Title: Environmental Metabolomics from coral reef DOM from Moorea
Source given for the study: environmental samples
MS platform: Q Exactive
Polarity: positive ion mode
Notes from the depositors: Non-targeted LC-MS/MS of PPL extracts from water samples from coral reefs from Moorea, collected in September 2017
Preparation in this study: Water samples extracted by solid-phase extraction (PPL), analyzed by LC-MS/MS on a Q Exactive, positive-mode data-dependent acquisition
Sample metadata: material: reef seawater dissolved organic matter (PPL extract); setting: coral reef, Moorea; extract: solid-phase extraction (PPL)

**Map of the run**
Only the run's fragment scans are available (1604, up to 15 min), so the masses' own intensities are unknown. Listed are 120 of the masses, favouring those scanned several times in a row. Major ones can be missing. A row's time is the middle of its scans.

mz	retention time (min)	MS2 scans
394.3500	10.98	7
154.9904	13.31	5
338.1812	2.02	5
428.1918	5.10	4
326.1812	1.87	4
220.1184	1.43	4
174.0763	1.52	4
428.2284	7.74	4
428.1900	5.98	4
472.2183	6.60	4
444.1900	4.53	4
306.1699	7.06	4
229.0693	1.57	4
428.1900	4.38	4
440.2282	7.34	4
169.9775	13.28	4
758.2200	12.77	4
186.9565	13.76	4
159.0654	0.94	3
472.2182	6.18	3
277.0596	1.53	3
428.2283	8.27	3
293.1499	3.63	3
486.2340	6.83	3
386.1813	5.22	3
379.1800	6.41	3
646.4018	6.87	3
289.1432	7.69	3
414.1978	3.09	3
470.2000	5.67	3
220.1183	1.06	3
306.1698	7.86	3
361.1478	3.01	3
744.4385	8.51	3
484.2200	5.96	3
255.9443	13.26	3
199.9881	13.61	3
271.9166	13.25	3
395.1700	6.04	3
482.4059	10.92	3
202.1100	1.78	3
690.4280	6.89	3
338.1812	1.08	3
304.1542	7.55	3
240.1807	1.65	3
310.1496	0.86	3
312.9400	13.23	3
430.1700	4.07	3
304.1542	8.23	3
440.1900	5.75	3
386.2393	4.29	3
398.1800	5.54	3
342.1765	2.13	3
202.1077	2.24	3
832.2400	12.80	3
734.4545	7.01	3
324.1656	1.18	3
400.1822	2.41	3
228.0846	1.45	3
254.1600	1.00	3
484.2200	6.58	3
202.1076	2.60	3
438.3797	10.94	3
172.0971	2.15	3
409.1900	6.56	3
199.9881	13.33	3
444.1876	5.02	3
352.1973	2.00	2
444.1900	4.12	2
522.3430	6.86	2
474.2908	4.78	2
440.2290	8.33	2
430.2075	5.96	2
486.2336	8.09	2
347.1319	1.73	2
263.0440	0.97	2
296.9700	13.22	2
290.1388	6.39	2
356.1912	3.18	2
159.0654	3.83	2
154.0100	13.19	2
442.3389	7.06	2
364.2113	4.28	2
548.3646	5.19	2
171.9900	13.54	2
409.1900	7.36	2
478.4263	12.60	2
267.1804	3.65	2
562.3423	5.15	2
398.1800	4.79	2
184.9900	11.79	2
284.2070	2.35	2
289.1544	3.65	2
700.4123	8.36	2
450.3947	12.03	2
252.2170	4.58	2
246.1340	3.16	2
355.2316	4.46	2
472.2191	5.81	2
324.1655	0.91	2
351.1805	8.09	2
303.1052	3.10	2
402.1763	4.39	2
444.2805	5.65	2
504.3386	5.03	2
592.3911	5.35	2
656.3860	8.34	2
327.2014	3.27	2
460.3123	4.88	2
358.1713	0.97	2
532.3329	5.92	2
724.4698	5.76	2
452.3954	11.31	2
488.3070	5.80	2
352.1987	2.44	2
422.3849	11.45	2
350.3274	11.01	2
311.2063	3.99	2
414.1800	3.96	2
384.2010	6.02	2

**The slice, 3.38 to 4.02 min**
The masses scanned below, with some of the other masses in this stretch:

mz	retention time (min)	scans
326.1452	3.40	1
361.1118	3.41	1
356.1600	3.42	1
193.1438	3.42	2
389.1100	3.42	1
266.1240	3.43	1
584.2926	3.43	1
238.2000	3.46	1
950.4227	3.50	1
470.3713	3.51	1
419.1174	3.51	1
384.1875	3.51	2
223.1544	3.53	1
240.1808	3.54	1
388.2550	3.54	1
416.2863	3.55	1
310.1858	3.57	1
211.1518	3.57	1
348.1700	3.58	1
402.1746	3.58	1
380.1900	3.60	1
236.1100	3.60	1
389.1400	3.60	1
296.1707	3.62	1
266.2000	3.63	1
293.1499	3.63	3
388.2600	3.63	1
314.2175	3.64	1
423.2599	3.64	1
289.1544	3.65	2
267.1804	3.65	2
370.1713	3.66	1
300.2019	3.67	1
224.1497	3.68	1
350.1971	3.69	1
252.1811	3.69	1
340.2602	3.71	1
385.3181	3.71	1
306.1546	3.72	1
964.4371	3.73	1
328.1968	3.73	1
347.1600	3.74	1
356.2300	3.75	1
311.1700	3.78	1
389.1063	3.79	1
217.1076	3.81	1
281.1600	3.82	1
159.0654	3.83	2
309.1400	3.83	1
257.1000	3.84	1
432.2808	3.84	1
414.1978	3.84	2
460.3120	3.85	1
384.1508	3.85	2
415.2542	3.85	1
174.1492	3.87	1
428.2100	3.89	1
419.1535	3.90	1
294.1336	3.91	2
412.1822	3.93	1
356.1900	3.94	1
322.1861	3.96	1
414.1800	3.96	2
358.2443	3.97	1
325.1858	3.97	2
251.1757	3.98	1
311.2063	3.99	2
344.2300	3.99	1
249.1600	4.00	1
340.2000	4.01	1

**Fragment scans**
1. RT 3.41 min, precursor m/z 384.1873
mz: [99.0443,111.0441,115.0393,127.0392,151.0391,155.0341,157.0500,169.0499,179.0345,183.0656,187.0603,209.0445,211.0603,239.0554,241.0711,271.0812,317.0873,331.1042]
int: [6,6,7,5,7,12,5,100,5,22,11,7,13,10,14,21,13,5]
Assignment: Small ions: 169.0499 C8H9O4+, 155.0341 C7H7O4+, 127.0392 C6H7O3+, 115.0393 C5H7O3+, 111.0441 C6H7O2+, 99.0443 C5H7O2+.

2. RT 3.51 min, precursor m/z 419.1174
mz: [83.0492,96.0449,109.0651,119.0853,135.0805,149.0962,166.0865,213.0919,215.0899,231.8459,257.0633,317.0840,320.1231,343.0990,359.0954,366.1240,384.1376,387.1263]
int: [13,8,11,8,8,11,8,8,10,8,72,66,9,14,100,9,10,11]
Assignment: Losses from the precursor: C2H4O2 to 359.0954, C6H10O5 to 257.0633. Small ions: 166.0865 C9H12NO2+, 149.0962 C10H13O+, 135.0805 C9H11O+, 119.0853 C9H11+, 109.0651 C7H9O+, 96.0449 C5H6NO+, 83.0492 C5H7O+.

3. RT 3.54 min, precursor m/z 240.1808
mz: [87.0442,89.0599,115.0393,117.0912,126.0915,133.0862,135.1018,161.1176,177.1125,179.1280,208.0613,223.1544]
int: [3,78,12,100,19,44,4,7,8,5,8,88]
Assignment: [M+NH4]+ of C10H22O5; best candidate, uncertain: 3,6,9,12-Tetraoxatetradecan-1-ol, CCOCCOCCOCCOCCO. (p = 0.68). Class: Organooxygen compounds.
Possible structures for C10H22O5 [M+NH4]+ (probability): 3,6,9,12-Tetraoxatetradecan-1-ol, CCOCCOCCOCCOCCO (0.68); other (0.32)
Fragment ions: 89.0599 C4H9O2+; 115.0393 C5H7O3+; 117.0912 C6H13O2+; 135.1018 C6H15O3+; 161.1176 C8H17O3+; 177.1125 C8H17O4+; 179.1280 C8H19O4+ (loss of C2H7NO); 223.1544 C10H23O5+ (loss of NH3)

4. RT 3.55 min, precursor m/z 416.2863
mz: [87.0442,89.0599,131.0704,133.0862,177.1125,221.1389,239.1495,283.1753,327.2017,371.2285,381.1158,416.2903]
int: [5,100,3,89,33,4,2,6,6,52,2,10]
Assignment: Likely formula C18H38O9 ([M+NH4]+, ion C18H42NO9+). (p = 0.84). Class: Organooxygen compounds.
Possible structures for C18H38O9 [M+NH4]+ (probability): 3,6,9,12,15,18,21,24-octaoxahexacosan-1-ol, CCOCCOCCOCCOCCOCCOCCOCCOCCO (0.41); other (0.59)
Fragment ions: 87.0442 C4H7O2+; 89.0599 C4H9O2+; 133.0862 C6H13O3+; 177.1125 C8H17O4+; 221.1389 C10H21O5+; 283.1753 C12H27O7+; 327.2017 C14H31O8+ (loss of C4H11NO); 371.2285 C16H35O9+ (loss of C2H7N); 416.2903 precursor

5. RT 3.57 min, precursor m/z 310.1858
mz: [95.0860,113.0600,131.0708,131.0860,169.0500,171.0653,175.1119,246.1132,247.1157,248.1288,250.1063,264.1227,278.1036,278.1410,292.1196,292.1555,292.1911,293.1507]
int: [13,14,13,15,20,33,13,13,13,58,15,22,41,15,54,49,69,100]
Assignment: Small ions: 131.0860 C10H11+, 131.0708 C6H11O3+, 95.0860 C7H11+.

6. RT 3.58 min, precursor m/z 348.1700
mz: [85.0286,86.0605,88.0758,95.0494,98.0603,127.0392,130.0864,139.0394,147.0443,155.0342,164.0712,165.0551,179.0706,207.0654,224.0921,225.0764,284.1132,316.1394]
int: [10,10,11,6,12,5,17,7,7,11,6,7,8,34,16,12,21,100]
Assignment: Reads as calcium adduct ion (CaC14H30NO6+). (p = 0.50)

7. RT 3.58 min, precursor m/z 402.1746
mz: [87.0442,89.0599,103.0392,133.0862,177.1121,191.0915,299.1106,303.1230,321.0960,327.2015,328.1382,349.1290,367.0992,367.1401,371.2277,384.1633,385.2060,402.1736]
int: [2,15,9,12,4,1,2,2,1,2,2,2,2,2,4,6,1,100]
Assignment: Ranked ion formulas (unconfirmed): C16H29NNaO9+ 0.18. Losses from the precursor: H2O to 384.1633. Small ions: 133.0862 C6H13O3+, 103.0392 C4H7O3+, 89.0599 C4H9O2+, 87.0442 C4H7O2+. Commonly read as 133.0862 (polyethylene glycol unit), 89.0599 (polyethylene glycol unit), though other structures fit.

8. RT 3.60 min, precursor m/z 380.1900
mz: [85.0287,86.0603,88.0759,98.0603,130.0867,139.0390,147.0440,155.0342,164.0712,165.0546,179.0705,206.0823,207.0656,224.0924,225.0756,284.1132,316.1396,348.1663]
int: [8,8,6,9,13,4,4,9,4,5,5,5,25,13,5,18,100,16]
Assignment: Small ions: 155.0342 C7H7O4+, 130.0867 C6H12NO2+, 98.0603 C5H8NO+, 88.0759 C4H10NO+, 86.0603 C4H8NO+, 85.0287 C4H5O2+.

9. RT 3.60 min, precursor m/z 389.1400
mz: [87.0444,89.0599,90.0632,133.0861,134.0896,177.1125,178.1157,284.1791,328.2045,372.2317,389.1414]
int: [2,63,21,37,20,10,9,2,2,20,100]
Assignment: Small ions: 133.0861 C6H13O3+, 89.0599 C4H9O2+. Commonly read as 133.0861 (polyethylene glycol unit), 89.0599 (polyethylene glycol unit), though other structures fit.

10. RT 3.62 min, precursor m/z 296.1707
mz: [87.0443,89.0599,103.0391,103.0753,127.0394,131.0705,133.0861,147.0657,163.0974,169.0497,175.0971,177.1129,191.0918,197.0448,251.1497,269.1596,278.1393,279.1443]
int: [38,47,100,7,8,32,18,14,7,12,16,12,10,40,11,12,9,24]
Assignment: Tentative composition C12H26NO7+. (p = 0.52).
Possible structures for C12H22O7 [M+NH4]+ (probability): 1,4,7,10,13,16-hexaoxacyclooctadecan-2-one, O=C1COCCOCCOCCOCCOCCO1 (0.10); other (0.90)
Fragment ions: 87.0443 C4H7O2+; 89.0599 C4H9O2+; 103.0391 C4H7O3+; 103.0753 C5H11O2+; 127.0394 C6H7O3+; 131.0705 C6H11O3+; 133.0861 C6H13O3+; 147.0657 C6H11O4+; 163.0974 C7H15O4+; 175.0971 C8H15O4+; 177.1129 C8H17O4+; 191.0918 C8H15O5+; 251.1497 C11H23O6+ (loss of CH3NO); 269.1596 C11H25O7+ (loss of HCN); 279.1443 C12H23O7+ (loss of NH3)

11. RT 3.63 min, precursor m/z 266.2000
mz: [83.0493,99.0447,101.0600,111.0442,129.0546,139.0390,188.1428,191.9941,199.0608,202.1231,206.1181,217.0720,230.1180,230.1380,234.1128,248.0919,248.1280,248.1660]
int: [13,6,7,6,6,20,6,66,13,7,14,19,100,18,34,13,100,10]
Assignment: Not annotated.

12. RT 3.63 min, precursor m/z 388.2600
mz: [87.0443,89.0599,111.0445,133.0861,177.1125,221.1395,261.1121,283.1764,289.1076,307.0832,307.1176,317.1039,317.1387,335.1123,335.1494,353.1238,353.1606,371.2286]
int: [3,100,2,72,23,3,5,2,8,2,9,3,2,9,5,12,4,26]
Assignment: Small ions: 133.0861 C6H13O3+, 89.0599 C4H9O2+. Commonly read as 133.0861 (polyethylene glycol unit), 89.0599 (polyethylene glycol unit), though other structures fit.

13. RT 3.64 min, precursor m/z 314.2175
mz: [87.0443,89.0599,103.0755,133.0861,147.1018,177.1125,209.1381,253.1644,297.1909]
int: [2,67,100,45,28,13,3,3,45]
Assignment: [M+NH4]+ of C13H28O7, probably hexaethylene glycol monomethyl ether, COCCOCCOCCOCCOCCOCCO. (p = 0.80). Class: Organooxygen compounds.
Possible structures for C13H28O7 [M+NH4]+ (probability): hexaethylene glycol monomethyl ether, COCCOCCOCCOCCOCCOCCO (0.80); other (0.20)
Fragment ions: 89.0599 C4H9O2+; 103.0755 C5H11O2+ from *CCOCCOC; 133.0861 C6H13O3+; 147.1018 C7H15O3+ from *CCOCCOCCOC; 297.1909 C13H29O7+ (loss of NH3)

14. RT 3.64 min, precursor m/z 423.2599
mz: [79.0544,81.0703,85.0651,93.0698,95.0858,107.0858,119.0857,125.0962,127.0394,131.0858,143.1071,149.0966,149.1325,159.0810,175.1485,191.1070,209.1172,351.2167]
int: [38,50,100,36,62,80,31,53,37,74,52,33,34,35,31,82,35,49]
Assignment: Tentative composition C20H39O9+. (p = 0.75).
Fragment ions: 79.0544 C6H7+; 81.0703 C6H9+; 85.0651 C5H9O+; 93.0698 C7H9+; 95.0858 C7H11+; 107.0858 C8H11+; 119.0857 C9H11+; 125.0962 C8H13O+; 127.0394 C6H7O3+; 131.0858 C10H11+; 143.1071 C8H15O2+; 149.0966 C10H13O+; 149.1325 C11H17+; 159.0810 C11H11O+; 175.1485 C13H19+; 191.1070 C12H15O2+; 209.1172 C12H17O3+; 351.2167 C20H31O5+

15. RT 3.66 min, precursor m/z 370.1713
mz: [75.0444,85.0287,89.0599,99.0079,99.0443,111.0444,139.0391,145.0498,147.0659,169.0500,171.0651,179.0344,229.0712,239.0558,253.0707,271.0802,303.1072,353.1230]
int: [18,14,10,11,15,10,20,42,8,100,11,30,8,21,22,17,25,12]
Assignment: Likely formula C14H24O10 ([M+NH4]+, ion C14H28NO10+). (p = 0.84).
Fragment ions: 75.0444 C3H7O2+; 85.0287 C4H5O2+; 89.0599 C4H9O2+; 99.0079 C4H3O3+; 99.0443 C5H7O2+; 111.0444 C6H7O2+; 139.0391 C7H7O3+; 145.0498 C6H9O4+; 147.0659 C6H11O4+; 169.0500 C8H9O4+; 171.0651 C8H11O4+; 179.0344 C9H7O4+; 239.0558 C11H11O6+; 253.0707 C12H13O6+; 303.1072 C13H19O8+

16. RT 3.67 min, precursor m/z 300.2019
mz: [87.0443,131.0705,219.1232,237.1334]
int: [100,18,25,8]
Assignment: [M+NH4]+ of C12H26O7; best candidate, uncertain: Hexaethylene glycol, OCCOCCOCCOCCOCCOCCO. (p = 0.61).
Possible structures for C12H26O7 [M+NH4]+ (probability): Hexaethylene glycol, OCCOCCOCCOCCOCCOCCO (0.61); other (0.39)
Fragment ions: 87.0443 C4H7O2+; 131.0705 C6H11O3+; 219.1232 C10H19O5+; 237.1334 C10H21O6+

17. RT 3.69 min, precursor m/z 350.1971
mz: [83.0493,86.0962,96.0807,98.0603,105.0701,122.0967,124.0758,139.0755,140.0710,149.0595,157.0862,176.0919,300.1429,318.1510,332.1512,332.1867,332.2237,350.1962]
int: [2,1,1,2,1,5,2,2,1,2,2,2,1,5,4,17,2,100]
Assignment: Tentative composition C19H28NO5+. A better scan would help confirm this. (p = 0.82).
Fragment ions: 83.0493 C5H7O+; 86.0962 C5H12N+; 96.0807 C6H10N+; 98.0603 C5H8NO+; 105.0701 C8H9+; 122.0967 C8H12N+; 124.0758 C7H10NO+; 139.0755 C8H11O2+; 140.0710 C7H10NO2+; 149.0595 C9H9O2+; 157.0862 C8H13O3+; 176.0919 C7H14NO4+; 332.1867 C19H26NO4+ (loss of H2O); 350.1962 precursor

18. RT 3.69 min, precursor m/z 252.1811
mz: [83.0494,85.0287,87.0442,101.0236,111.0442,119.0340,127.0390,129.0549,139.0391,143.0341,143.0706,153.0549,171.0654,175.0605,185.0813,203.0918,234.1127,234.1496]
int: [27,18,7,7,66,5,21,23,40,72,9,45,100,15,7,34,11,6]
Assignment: Not annotated.

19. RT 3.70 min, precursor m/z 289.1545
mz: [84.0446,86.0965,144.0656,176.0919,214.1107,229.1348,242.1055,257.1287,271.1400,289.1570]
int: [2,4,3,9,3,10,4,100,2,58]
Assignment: Ranked ion formulas (unconfirmed): C16H21N2O3+ 0.79. The first would be C16H20N2O3 as [M+H]+. Assuming C16H21N2O3+: fragment formulas: 257.1287 C15H17N2O2+, 229.1348 C14H17N2O+. Losses from the precursor: CH4O to 257.1287.

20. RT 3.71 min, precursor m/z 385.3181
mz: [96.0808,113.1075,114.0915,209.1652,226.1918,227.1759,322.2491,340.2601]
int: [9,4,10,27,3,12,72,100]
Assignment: Ranked ion formulas (unconfirmed): C20H41N4O3+ 0.68. The first would be C20H40N4O3 as [M+H]+. Assuming C20H41N4O3+: fragment formulas: 340.2601 C18H34N3O3+, 322.2491 C18H32N3O2+, 227.1759 C12H23N2O2+, 209.1652 C12H21N2O+, 114.0915 C6H12NO+, 113.1075 C6H13N2+, 96.0808 C6H10N+. Losses from the precursor: C2H7N to 340.2601.

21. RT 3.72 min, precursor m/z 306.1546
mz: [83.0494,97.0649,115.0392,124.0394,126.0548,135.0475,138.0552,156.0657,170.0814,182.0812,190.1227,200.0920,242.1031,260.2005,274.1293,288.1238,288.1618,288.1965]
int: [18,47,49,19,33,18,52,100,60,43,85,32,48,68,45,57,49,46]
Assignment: Losses from the precursor: CH4O to 274.1293. Small ions: 170.0814 C8H12NO3+, 156.0657 C7H10NO3+, 126.0548 C6H8NO2+, 115.0392 C5H7O3+, 97.0649 C6H9O+, 83.0494 C5H7O+.

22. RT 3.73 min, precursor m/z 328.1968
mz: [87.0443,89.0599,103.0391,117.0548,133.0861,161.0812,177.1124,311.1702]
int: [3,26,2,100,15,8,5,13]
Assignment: [M+NH4]+ of C13H26O8, probably COC(=O)COCCOCCOCCOCCOCCO. (p = 0.73). Class: Carboxylic acids and derivatives.
Possible structures for C13H26O8 [M+NH4]+ (probability): COC(=O)COCCOCCOCCOCCOCCO (0.73); other (0.27)
Fragment ions: 89.0599 C4H9O2+ from *CCOCCO; 117.0548 C5H9O3+; 133.0861 C6H13O3+ from *CCOCCOCCO; 161.0812 C7H13O4+; 177.1124 C8H17O4+ from *CCOCCOCCOCCO; 311.1702 C13H27O8+ (loss of NH3)

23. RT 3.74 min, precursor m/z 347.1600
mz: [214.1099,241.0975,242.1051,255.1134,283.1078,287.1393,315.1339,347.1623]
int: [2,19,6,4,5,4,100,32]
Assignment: Tentatively COc1cc(-c2nc3c(n2O)C(=O)CC(C)(C)C3)cc(OC)c1OC or a related isomer (C18H22N2O5, [M+H]+). (p = 0.52).
Fragment ions: 241.0975 C14H13N2O2+; 255.1134 C15H15N2O2+ (loss of C3H8O3); 283.1078 C16H15N2O3+; 287.1393 C16H19N2O3+ (loss of C2H4O2); 315.1339 C17H19N2O4+ (loss of CH4O); 347.1623 precursor

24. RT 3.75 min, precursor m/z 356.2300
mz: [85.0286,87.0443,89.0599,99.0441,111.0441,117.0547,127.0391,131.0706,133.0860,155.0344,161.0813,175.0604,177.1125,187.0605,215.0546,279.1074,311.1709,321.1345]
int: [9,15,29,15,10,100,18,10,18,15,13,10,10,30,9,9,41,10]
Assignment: Small ions: 155.0344 C7H7O4+, 133.0860 C6H13O3+, 131.0706 C6H11O3+, 127.0391 C6H7O3+, 117.0547 C5H9O3+, 111.0441 C6H7O2+, 99.0441 C5H7O2+, 89.0599 C4H9O2+, 87.0443 C4H7O2+, 85.0286 C4H5O2+. Commonly read as 133.0860 (polyethylene glycol unit), 89.0599 (polyethylene glycol unit), though other structures fit.

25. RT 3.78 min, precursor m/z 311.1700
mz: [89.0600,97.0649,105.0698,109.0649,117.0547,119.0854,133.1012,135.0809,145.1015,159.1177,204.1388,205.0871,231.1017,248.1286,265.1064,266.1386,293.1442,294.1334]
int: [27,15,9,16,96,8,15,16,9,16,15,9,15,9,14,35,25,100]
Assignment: Elutes with scan 22, and together they fit one molecule, C13H26O8, as [M+NH4]+ there and [M+H]+ here. So this ion is probably C13H27O8+.

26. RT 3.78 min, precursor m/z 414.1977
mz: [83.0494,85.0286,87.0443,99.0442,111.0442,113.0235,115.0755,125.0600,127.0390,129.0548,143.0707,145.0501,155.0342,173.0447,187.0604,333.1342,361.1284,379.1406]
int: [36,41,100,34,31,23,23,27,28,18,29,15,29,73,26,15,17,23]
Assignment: Likely formula C16H28O11 ([M+NH4]+, ion C16H32NO11+). (p = 0.89). Class: Organooxygen compounds. A better scan would help confirm this.
Fragment ions: 83.0494 C5H7O+; 85.0286 C4H5O2+; 87.0443 C4H7O2+; 99.0442 C5H7O2+; 111.0442 C6H7O2+; 113.0235 C5H5O3+; 115.0755 C6H11O2+; 125.0600 C7H9O2+; 127.0390 C6H7O3+; 129.0548 C6H9O3+; 143.0707 C7H11O3+; 145.0501 C6H9O4+; 155.0342 C7H7O4+; 173.0447 C7H9O5+; 187.0604 C8H11O5+

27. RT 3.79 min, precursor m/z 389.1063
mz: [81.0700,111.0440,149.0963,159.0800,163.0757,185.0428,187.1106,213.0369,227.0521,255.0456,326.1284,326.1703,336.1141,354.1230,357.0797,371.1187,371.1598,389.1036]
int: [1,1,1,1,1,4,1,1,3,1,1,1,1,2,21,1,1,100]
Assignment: Likely formula C14H22O11 ([M+Na]+, ion C14H22NaO11+). This ion alone may not settle the call. (p = 0.87).
Fragment ions: 111.0440 C6H7O2+; 149.0963 C10H13O+; 159.0800 C11H11O+; 163.0757 C10H11O2+; 185.0428 C6H10NaO5+; 213.0369 C7H10NaO6+; 227.0521 C8H12NaO6+; 357.0797 C13H18NaO10+ (loss of CH4O); 389.1036 precursor

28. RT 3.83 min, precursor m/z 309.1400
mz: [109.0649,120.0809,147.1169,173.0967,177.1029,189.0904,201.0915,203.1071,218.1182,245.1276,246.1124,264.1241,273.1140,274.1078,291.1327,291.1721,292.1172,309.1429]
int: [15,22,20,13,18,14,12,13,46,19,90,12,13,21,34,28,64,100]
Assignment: Reads as calcium adduct ion (CaC10H27N3O3S+). (p = 0.59)

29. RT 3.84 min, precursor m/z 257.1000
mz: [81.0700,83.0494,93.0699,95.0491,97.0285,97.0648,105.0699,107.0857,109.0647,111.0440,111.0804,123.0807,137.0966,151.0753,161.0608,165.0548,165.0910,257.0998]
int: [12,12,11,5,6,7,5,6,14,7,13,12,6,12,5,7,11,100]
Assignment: Likely formula C10H18O6 ([M+Na]+, ion C10H18NaO6+). This ion alone may not settle the call. (p = 0.82).
Fragment ions: 81.0700 C6H9+; 83.0494 C5H7O+; 93.0699 C7H9+; 95.0491 C6H7O+; 97.0285 C5H5O2+; 97.0648 C6H9O+; 105.0699 C8H9+; 107.0857 C8H11+; 109.0647 C7H9O+; 111.0440 C6H7O2+; 111.0804 C7H11O+; 123.0807 C8H11O+; 137.0966 C9H13O+; 151.0753 C9H11O2+; 161.0608 C10H9O2+; 165.0548 C9H9O3+; 165.0910 C10H13O2+; 257.0998 precursor

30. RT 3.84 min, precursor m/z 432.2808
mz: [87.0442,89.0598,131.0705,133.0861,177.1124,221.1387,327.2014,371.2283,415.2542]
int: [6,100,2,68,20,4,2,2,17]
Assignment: [M+NH4]+ of C18H38O10, probably Nonaethylene glycol, OCCOCCOCCOCCOCCOCCOCCOCCOCCO. (p = 0.88). Class: Organooxygen compounds.
Possible structures for C18H38O10 [M+NH4]+ (probability): Nonaethylene glycol, OCCOCCOCCOCCOCCOCCOCCOCCOCCO (0.88); other (0.12)
Fragment ions: 87.0442 C4H7O2+; 89.0598 C4H9O2+ from *CCOCCO; 133.0861 C6H13O3+ from *CCOCCOCCO; 177.1124 C8H17O4+ from *CCOCCOCCOCCO; 415.2542 C18H39O10+ (loss of NH3)

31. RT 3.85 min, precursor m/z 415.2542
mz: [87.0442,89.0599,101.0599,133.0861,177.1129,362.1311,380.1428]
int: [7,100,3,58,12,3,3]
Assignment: Comes out with scan 30, and together they fit one molecule, C18H38O10, as [M+NH4]+ there and [M+H]+ here. [M+H]+ of C18H38O10, probably Nonaethylene glycol, OCCOCCOCCOCCOCCOCCOCCOCCOCCO. (p = 0.90). Class: Organooxygen compounds.
Possible structures for C18H38O10 [M+H]+ (probability): Nonaethylene glycol, OCCOCCOCCOCCOCCOCCOCCOCCOCCO (0.90); other (0.10)
Fragment ions: 87.0442 C4H7O2+; 89.0599 C4H9O2+ from *CCOCCO; 133.0861 C6H13O3+ from *CCOCCOCCO; 177.1129 C8H17O4+ from *CCOCCOCCOCCO

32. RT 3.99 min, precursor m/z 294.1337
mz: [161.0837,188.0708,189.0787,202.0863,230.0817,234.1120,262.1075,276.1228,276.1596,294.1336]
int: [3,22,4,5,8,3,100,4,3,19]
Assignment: Ion formula C15H20NO5+; adduct and structure open. (p = 1.00).
Fragment ions: 188.0708 C11H10NO2+; 202.0863 C12H12NO2+ (loss of C3H8O3); 230.0817 C13H12NO3+; 262.1075 C14H16NO4+ (loss of CH4O); 294.1336 precursor

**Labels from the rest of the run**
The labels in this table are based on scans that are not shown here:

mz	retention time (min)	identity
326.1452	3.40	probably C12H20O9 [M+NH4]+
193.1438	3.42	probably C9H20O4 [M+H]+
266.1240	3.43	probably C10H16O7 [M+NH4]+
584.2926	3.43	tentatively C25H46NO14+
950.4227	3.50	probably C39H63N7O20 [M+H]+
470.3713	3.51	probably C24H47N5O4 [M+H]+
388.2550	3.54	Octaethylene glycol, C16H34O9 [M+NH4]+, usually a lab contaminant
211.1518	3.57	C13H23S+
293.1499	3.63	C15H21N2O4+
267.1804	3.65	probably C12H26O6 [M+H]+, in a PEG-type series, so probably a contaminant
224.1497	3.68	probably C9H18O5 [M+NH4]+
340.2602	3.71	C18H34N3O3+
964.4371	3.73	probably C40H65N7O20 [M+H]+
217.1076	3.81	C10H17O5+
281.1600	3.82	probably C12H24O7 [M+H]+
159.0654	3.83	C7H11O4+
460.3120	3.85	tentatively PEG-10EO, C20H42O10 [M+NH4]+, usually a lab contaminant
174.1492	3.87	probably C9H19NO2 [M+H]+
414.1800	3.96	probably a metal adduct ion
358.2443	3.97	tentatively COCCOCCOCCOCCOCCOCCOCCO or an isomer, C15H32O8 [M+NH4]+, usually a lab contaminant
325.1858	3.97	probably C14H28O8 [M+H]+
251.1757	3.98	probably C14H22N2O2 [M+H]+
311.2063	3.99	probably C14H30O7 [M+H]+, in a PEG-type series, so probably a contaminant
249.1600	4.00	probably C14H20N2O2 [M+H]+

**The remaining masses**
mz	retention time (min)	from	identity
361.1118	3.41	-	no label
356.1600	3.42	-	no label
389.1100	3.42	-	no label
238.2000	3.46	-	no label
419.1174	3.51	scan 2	no label
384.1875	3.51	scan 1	no label
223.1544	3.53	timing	probably [M+H]+ of the molecule that gives 240.1808 (tentatively 3,6,9,12-Tetraoxatetradecan-1-ol), usually a lab contaminant
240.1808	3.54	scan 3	tentatively 3,6,9,12-Tetraoxatetradecan-1-ol, C10H22O5 [M+NH4]+, usually a lab contaminant
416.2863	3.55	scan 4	probably C18H38O9 [M+NH4]+
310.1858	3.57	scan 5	no label
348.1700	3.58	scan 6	probably a calcium adduct ion
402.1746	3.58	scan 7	no label
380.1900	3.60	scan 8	no label
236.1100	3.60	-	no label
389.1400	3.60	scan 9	no label
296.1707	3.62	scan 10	tentatively C12H26NO7+
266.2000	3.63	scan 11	no label
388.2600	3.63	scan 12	no label
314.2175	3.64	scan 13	likely hexaethylene glycol monomethyl ether, C13H28O7 [M+NH4]+, usually a lab contaminant
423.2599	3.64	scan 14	tentatively C20H39O9+
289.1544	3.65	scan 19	no label
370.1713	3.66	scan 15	probably C14H24O10 [M+NH4]+
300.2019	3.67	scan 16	tentatively Hexaethylene glycol, C12H26O7 [M+NH4]+, usually a lab contaminant
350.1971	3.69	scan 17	tentatively C19H28NO5+
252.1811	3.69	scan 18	no label
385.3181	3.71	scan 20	no label
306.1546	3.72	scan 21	no label
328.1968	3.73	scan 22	likely COC(=O)COCCOCCOCCOCCOCCO, C13H26O8 [M+NH4]+, usually a lab contaminant
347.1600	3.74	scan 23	tentatively COc1cc(-c2nc3c(n2O)C(=O)CC(C)(C)C3)cc(OC)c1OC or an isomer, C18H22N2O5 [M+H]+
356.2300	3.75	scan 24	no label
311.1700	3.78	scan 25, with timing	probably [M+H]+ of the molecule that gives 328.1968 (likely COC(=O)COCCOCCOCCOCCOCCO), usually a lab contaminant
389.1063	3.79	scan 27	probably C14H22O11 [M+Na]+
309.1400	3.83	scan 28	probably a calcium adduct ion
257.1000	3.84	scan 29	probably C10H18O6 [M+Na]+
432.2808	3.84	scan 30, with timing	probably [M+NH4]+ of the molecule that gives 415.2542 (likely Nonaethylene glycol), usually a lab contaminant
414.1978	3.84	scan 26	probably C16H28O11 [M+NH4]+
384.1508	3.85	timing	probably [M+NH4]+ of the molecule that gives 389.1063 (C14H22O11)
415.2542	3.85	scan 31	likely Nonaethylene glycol, C18H38O10 [M+H]+, usually a lab contaminant
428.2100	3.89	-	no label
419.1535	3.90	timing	probably [M+Na]+ of the molecule that gives 414.1978 (C16H28O11)
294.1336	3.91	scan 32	C15H20NO5+
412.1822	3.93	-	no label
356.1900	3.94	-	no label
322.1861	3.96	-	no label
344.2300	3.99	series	probably a PEG-type polymer or detergent, one of a series 44.026 Da apart in neutral mass
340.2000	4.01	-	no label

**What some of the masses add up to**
- At 3.54 min, 2 masses probably come from one molecule, tentatively 3,6,9,12-Tetraoxatetradecan-1-ol (C10H22O5), usually a lab contaminant: 240.1808 [M+NH4]+ and 223.1544 [M+H]+.
- At 3.73 min, 2 masses probably come from one molecule, likely COC(=O)COCCOCCOCCOCCOCCO (C13H26O8), usually a lab contaminant: 328.1968 [M+NH4]+ and 311.1700 [M+H]+.
- At 3.79 min, 2 masses probably come from one molecule, C14H22O11: 389.1063 [M+Na]+ and 384.1508 [M+NH4]+.
- At 3.84 min, 2 masses probably come from one molecule, C16H28O11: 414.1978 [M+NH4]+ and 419.1535 [M+Na]+.
- At 3.85 min, 2 masses probably come from one molecule, likely Nonaethylene glycol (C18H38O10), usually a lab contaminant: 415.2542 [M+H]+ and 432.2808 [M+NH4]+.